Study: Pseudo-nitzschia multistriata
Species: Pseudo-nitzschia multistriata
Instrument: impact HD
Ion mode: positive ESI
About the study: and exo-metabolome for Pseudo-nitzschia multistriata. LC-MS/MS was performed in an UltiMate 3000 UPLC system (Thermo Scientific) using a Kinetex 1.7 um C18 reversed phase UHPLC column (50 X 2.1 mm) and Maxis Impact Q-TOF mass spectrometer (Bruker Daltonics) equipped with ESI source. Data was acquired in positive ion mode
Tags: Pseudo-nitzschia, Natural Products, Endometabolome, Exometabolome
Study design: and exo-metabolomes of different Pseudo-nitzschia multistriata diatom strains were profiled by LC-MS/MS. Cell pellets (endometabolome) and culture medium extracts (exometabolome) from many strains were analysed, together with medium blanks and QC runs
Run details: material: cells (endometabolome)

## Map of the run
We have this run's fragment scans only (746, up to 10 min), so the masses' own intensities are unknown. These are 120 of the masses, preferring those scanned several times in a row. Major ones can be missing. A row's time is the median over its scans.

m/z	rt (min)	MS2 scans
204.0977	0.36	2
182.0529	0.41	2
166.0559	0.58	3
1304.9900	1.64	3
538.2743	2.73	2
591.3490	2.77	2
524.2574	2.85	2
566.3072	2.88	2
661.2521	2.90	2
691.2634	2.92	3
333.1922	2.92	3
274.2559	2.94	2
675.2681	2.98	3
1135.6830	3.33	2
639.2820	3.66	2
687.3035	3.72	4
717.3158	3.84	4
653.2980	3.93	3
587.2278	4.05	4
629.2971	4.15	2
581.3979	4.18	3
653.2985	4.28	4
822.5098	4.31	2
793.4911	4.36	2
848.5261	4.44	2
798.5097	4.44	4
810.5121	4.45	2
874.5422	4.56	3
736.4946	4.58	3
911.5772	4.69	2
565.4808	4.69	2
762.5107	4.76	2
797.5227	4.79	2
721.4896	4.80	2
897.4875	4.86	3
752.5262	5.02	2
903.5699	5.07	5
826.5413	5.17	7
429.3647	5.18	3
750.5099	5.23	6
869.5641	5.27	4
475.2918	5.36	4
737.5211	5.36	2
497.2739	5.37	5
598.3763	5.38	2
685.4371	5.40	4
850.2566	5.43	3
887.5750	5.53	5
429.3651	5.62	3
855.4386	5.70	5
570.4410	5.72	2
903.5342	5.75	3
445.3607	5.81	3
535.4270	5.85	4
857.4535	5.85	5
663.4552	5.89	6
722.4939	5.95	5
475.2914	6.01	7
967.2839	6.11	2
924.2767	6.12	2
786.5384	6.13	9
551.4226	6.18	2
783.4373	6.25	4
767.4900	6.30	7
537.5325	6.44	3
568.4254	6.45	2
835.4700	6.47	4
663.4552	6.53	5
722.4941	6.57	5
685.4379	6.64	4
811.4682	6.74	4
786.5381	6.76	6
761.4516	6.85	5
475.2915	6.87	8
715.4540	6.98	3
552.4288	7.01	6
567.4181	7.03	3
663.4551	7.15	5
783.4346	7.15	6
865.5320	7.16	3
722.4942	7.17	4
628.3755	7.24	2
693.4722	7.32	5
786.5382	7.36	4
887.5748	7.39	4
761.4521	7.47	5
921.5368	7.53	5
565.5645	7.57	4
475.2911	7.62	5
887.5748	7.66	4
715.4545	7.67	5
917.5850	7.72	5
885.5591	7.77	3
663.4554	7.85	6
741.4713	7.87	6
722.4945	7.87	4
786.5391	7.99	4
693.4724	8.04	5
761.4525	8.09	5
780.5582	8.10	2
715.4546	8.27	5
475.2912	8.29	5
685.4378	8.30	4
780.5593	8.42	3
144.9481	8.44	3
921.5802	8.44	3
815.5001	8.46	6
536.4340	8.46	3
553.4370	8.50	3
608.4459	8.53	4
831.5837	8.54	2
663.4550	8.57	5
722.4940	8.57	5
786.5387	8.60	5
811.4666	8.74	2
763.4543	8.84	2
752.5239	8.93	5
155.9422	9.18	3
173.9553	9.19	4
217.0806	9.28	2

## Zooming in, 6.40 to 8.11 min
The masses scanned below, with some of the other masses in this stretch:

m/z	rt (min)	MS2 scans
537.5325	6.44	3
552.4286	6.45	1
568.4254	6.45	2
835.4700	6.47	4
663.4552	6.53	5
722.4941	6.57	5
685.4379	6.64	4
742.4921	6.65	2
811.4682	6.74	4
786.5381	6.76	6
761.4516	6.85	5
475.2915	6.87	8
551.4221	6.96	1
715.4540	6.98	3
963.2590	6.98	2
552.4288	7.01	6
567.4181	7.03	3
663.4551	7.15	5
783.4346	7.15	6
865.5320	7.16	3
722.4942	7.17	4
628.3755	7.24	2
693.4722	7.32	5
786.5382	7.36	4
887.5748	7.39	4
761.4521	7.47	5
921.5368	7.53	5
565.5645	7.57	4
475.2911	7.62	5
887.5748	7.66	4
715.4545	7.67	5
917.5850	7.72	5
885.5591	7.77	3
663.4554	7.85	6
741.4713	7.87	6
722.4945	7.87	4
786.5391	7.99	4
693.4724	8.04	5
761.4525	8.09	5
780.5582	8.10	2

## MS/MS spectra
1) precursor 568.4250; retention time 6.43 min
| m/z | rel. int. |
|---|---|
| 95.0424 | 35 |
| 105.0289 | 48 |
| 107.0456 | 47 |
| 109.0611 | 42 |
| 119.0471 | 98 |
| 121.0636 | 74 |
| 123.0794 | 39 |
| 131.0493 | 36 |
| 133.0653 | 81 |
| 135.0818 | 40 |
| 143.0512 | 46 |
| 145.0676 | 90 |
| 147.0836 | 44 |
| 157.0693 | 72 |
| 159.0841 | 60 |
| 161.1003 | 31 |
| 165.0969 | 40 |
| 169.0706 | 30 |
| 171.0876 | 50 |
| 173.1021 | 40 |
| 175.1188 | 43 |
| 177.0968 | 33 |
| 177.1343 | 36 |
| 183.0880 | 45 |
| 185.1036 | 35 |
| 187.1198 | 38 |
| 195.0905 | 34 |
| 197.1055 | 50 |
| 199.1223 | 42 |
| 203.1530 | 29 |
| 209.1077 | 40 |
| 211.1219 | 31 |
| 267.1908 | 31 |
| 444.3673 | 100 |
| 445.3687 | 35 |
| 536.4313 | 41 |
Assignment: By mass alone: 171.0876 C6H11N4O2+.

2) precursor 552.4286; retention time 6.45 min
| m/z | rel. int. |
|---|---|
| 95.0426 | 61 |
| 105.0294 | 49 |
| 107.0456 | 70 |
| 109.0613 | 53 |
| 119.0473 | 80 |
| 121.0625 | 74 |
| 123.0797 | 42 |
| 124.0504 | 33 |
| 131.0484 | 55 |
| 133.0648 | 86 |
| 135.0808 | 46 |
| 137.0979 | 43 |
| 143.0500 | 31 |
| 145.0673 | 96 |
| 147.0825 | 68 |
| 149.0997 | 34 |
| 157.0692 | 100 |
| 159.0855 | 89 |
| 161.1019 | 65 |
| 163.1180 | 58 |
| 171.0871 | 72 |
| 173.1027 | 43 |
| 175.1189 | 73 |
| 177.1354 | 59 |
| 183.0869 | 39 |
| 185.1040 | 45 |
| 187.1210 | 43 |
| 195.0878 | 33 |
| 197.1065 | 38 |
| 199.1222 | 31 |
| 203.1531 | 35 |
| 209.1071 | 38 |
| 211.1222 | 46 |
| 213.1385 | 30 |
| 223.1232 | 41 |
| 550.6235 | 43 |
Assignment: By mass alone: 173.1027 C6H13N4O2+, 171.0871 C6H11N4O2+, 135.0808 C9H11O+, 124.0504 C5H6N3O+.

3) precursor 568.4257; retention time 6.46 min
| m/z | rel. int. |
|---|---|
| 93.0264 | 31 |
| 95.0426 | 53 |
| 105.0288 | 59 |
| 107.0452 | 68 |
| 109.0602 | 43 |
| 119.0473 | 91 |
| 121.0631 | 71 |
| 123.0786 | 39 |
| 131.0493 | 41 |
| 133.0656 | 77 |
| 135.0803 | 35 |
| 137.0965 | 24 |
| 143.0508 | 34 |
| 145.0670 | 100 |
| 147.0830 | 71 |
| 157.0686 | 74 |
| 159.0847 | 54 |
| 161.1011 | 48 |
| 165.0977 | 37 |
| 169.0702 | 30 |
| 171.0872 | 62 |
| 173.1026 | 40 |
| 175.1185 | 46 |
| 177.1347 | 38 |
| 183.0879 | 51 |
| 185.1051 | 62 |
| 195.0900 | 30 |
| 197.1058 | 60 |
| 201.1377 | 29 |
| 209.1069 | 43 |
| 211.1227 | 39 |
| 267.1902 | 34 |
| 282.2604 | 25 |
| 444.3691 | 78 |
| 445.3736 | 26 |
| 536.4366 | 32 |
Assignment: By mass alone: 171.0872 C6H11N4O2+, 137.0965 C9H13O+, 135.0803 C9H11O+.

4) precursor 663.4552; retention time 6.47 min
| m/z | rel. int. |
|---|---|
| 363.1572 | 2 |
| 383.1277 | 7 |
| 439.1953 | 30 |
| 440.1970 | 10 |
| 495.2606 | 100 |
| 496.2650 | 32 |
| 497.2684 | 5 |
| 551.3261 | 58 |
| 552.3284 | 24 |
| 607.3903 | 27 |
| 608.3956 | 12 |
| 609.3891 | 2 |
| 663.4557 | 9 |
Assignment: Ion formula probably C42H64O4P+. This spectrum alone may not be enough to confirm it. Some main peaks are unassigned, so the spectrum may be mixed.

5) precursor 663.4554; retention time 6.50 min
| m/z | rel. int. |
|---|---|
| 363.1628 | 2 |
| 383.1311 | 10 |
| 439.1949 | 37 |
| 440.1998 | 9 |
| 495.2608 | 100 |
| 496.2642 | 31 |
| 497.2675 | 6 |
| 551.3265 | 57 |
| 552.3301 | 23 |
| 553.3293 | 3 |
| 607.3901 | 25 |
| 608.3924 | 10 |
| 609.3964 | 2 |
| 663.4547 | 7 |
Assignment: Ion formula probably C42H64O4P+. This spectrum alone may not be enough to confirm it. Some main peaks are unassigned, so the spectrum may be mixed.

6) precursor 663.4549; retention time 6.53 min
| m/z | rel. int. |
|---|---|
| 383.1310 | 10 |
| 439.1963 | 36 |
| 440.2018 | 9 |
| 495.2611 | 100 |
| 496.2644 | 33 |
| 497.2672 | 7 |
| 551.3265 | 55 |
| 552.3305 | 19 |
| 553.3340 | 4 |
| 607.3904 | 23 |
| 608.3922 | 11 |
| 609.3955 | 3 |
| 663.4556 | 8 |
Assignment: Ion formula probably C42H64O4P+. This spectrum alone may not be enough to confirm it.

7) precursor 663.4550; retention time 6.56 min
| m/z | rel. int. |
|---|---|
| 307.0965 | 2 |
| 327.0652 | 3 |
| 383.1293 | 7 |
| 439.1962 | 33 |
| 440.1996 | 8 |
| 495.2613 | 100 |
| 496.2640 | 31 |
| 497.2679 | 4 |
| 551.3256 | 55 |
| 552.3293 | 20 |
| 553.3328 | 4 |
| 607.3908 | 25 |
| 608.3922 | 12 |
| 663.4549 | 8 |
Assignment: Ion formula probably C42H64O4P+. This spectrum alone may not be enough to confirm it.

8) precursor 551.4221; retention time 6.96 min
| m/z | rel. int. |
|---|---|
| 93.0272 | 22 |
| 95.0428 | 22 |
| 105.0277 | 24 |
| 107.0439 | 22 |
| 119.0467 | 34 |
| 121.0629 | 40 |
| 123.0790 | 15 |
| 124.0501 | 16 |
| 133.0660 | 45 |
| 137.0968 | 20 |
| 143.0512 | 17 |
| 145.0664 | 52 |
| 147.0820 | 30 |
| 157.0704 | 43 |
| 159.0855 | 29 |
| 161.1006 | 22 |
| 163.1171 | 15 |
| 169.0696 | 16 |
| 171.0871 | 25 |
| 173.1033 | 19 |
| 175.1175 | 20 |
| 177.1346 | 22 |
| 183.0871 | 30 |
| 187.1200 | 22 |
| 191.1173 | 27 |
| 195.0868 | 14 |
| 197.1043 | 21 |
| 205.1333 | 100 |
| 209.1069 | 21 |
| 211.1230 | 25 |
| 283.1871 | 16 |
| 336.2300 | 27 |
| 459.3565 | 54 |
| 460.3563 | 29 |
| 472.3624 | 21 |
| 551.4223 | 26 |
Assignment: By mass alone: 173.1033 C6H13N4O2+, 171.0871 C6H11N4O2+, 124.0501 C5H6N3O+.

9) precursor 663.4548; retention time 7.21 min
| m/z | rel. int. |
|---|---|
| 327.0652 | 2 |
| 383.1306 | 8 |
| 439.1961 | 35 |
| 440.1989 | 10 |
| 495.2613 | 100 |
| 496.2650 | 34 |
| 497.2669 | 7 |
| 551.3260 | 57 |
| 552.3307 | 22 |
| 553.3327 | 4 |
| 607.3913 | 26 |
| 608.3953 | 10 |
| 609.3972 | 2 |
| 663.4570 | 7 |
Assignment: Ion formula probably C42H64O4P+. This spectrum alone may not be enough to confirm it.

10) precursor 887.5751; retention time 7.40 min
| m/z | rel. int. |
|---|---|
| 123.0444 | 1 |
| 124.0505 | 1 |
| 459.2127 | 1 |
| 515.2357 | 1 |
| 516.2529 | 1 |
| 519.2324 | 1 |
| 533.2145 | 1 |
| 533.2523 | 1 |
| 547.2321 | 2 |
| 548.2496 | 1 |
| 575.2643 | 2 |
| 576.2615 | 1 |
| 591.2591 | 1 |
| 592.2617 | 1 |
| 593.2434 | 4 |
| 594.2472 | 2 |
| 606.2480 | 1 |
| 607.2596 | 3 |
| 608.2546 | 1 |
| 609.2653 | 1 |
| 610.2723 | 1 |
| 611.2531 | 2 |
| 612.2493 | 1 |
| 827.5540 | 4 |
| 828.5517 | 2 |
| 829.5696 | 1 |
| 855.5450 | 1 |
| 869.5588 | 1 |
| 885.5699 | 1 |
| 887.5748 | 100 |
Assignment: Losses from the precursor: C2H4O2 to 827.5540. By mass alone: 124.0505 C5H6N3O+, 123.0444 C7H7O2+.

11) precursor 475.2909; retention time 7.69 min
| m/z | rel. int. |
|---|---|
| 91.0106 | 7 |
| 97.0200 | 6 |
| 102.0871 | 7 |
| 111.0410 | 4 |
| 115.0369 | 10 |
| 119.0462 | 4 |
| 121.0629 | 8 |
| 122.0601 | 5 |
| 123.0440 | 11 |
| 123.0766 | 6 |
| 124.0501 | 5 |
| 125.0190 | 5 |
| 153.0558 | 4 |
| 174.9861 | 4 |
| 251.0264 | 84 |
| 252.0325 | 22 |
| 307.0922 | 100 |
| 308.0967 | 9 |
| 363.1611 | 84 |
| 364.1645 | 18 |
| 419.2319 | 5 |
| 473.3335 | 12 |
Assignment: By mass alone: 123.0440 C7H7O2+, 122.0601 C7H8NO+.

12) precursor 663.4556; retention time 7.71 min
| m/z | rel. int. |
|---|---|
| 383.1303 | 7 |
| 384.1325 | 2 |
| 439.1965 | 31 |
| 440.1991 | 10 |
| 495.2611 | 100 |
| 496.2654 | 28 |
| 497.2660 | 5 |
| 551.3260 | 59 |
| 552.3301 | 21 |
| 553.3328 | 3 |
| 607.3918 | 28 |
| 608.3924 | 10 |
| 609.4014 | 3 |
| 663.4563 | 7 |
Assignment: Ion formula probably C42H64O4P+. This spectrum alone may not be enough to confirm it.

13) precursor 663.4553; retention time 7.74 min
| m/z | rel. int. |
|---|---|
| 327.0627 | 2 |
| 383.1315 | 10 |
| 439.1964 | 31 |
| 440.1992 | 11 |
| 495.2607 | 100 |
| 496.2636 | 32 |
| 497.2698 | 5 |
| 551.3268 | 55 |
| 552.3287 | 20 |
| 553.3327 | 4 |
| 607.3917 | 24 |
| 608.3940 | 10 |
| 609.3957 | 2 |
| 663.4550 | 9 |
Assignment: Ion formula probably C42H64O4P+. This spectrum alone may not be enough to confirm it. Some main peaks are unassigned, so the spectrum may be mixed.

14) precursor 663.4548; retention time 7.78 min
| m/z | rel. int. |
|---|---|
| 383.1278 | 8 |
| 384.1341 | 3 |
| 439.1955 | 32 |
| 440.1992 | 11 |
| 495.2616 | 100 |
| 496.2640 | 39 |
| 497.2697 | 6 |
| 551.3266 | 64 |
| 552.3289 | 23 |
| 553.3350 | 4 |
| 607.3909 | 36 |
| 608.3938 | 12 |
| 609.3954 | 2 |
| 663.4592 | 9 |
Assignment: Ion formula probably C42H64O4P+. This spectrum alone may not be enough to confirm it.

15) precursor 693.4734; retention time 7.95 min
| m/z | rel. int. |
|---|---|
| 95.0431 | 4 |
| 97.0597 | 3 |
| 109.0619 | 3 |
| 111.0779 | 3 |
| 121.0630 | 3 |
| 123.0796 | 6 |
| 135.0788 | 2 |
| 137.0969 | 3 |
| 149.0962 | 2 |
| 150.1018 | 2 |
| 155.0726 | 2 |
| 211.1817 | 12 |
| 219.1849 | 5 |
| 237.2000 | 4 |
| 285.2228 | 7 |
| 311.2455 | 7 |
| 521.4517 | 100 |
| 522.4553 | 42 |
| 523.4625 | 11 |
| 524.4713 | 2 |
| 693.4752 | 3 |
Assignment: Ion formula probably C36H70O10P+.

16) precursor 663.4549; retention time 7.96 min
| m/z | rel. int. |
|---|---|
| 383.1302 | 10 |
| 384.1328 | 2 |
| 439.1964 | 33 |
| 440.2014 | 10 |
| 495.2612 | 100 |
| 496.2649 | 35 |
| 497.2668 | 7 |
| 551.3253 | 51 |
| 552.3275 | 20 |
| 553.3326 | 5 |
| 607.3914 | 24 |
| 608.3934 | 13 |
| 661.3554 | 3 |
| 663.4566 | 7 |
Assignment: Ion formula probably C42H64O4P+. This spectrum alone may not be enough to confirm it.

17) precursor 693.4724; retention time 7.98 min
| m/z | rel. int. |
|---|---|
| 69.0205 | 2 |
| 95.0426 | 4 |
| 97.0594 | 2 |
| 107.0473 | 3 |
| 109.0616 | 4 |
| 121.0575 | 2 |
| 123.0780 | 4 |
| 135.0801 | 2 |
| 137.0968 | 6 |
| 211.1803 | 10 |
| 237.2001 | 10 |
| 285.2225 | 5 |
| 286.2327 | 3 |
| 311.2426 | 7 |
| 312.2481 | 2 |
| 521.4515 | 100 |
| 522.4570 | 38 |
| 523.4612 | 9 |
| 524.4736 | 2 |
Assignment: Ion formula probably C36H70O10P+.

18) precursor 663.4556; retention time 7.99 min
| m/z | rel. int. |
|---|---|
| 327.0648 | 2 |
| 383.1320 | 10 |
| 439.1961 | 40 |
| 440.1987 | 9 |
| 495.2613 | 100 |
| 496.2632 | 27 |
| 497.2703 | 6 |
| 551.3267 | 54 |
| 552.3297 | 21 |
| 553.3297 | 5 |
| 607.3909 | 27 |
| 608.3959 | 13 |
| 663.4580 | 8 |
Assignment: Ion formula probably C42H64O4P+. This spectrum alone may not be enough to confirm it.

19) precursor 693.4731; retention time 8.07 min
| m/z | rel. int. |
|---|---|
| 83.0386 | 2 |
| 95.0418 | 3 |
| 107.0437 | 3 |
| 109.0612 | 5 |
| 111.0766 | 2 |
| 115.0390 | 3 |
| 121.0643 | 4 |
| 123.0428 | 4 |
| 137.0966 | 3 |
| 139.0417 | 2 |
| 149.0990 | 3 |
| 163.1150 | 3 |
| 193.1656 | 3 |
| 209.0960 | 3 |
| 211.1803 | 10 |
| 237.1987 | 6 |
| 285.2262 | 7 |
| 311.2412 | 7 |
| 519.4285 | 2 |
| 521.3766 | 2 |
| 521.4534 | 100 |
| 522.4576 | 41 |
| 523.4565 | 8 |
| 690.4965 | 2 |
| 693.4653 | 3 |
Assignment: Ion formula probably C36H70O10P+.

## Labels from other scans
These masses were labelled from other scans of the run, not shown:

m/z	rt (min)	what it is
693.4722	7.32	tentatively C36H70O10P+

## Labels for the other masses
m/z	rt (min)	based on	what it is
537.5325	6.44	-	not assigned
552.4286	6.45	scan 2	not assigned
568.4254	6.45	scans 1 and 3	not assigned
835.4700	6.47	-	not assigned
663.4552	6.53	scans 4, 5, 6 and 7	tentatively C42H64O4P+ (the spectrum may be mixed)
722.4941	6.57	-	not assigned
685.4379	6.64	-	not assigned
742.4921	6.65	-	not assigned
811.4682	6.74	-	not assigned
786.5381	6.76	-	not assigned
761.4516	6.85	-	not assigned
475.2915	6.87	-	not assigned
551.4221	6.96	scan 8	not assigned
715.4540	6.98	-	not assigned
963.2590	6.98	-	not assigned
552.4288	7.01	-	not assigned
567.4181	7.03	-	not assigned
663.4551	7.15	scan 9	tentatively C42H64O4P+
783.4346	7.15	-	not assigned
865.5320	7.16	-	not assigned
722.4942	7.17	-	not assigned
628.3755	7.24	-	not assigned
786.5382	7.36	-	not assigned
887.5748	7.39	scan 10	not assigned
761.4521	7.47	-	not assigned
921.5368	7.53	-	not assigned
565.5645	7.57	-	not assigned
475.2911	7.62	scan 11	not assigned
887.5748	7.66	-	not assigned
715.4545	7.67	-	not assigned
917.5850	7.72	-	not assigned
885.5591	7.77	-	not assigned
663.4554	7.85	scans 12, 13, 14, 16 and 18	tentatively C42H64O4P+
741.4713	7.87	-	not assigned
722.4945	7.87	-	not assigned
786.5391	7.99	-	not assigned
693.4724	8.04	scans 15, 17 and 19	tentatively C36H70O10P+
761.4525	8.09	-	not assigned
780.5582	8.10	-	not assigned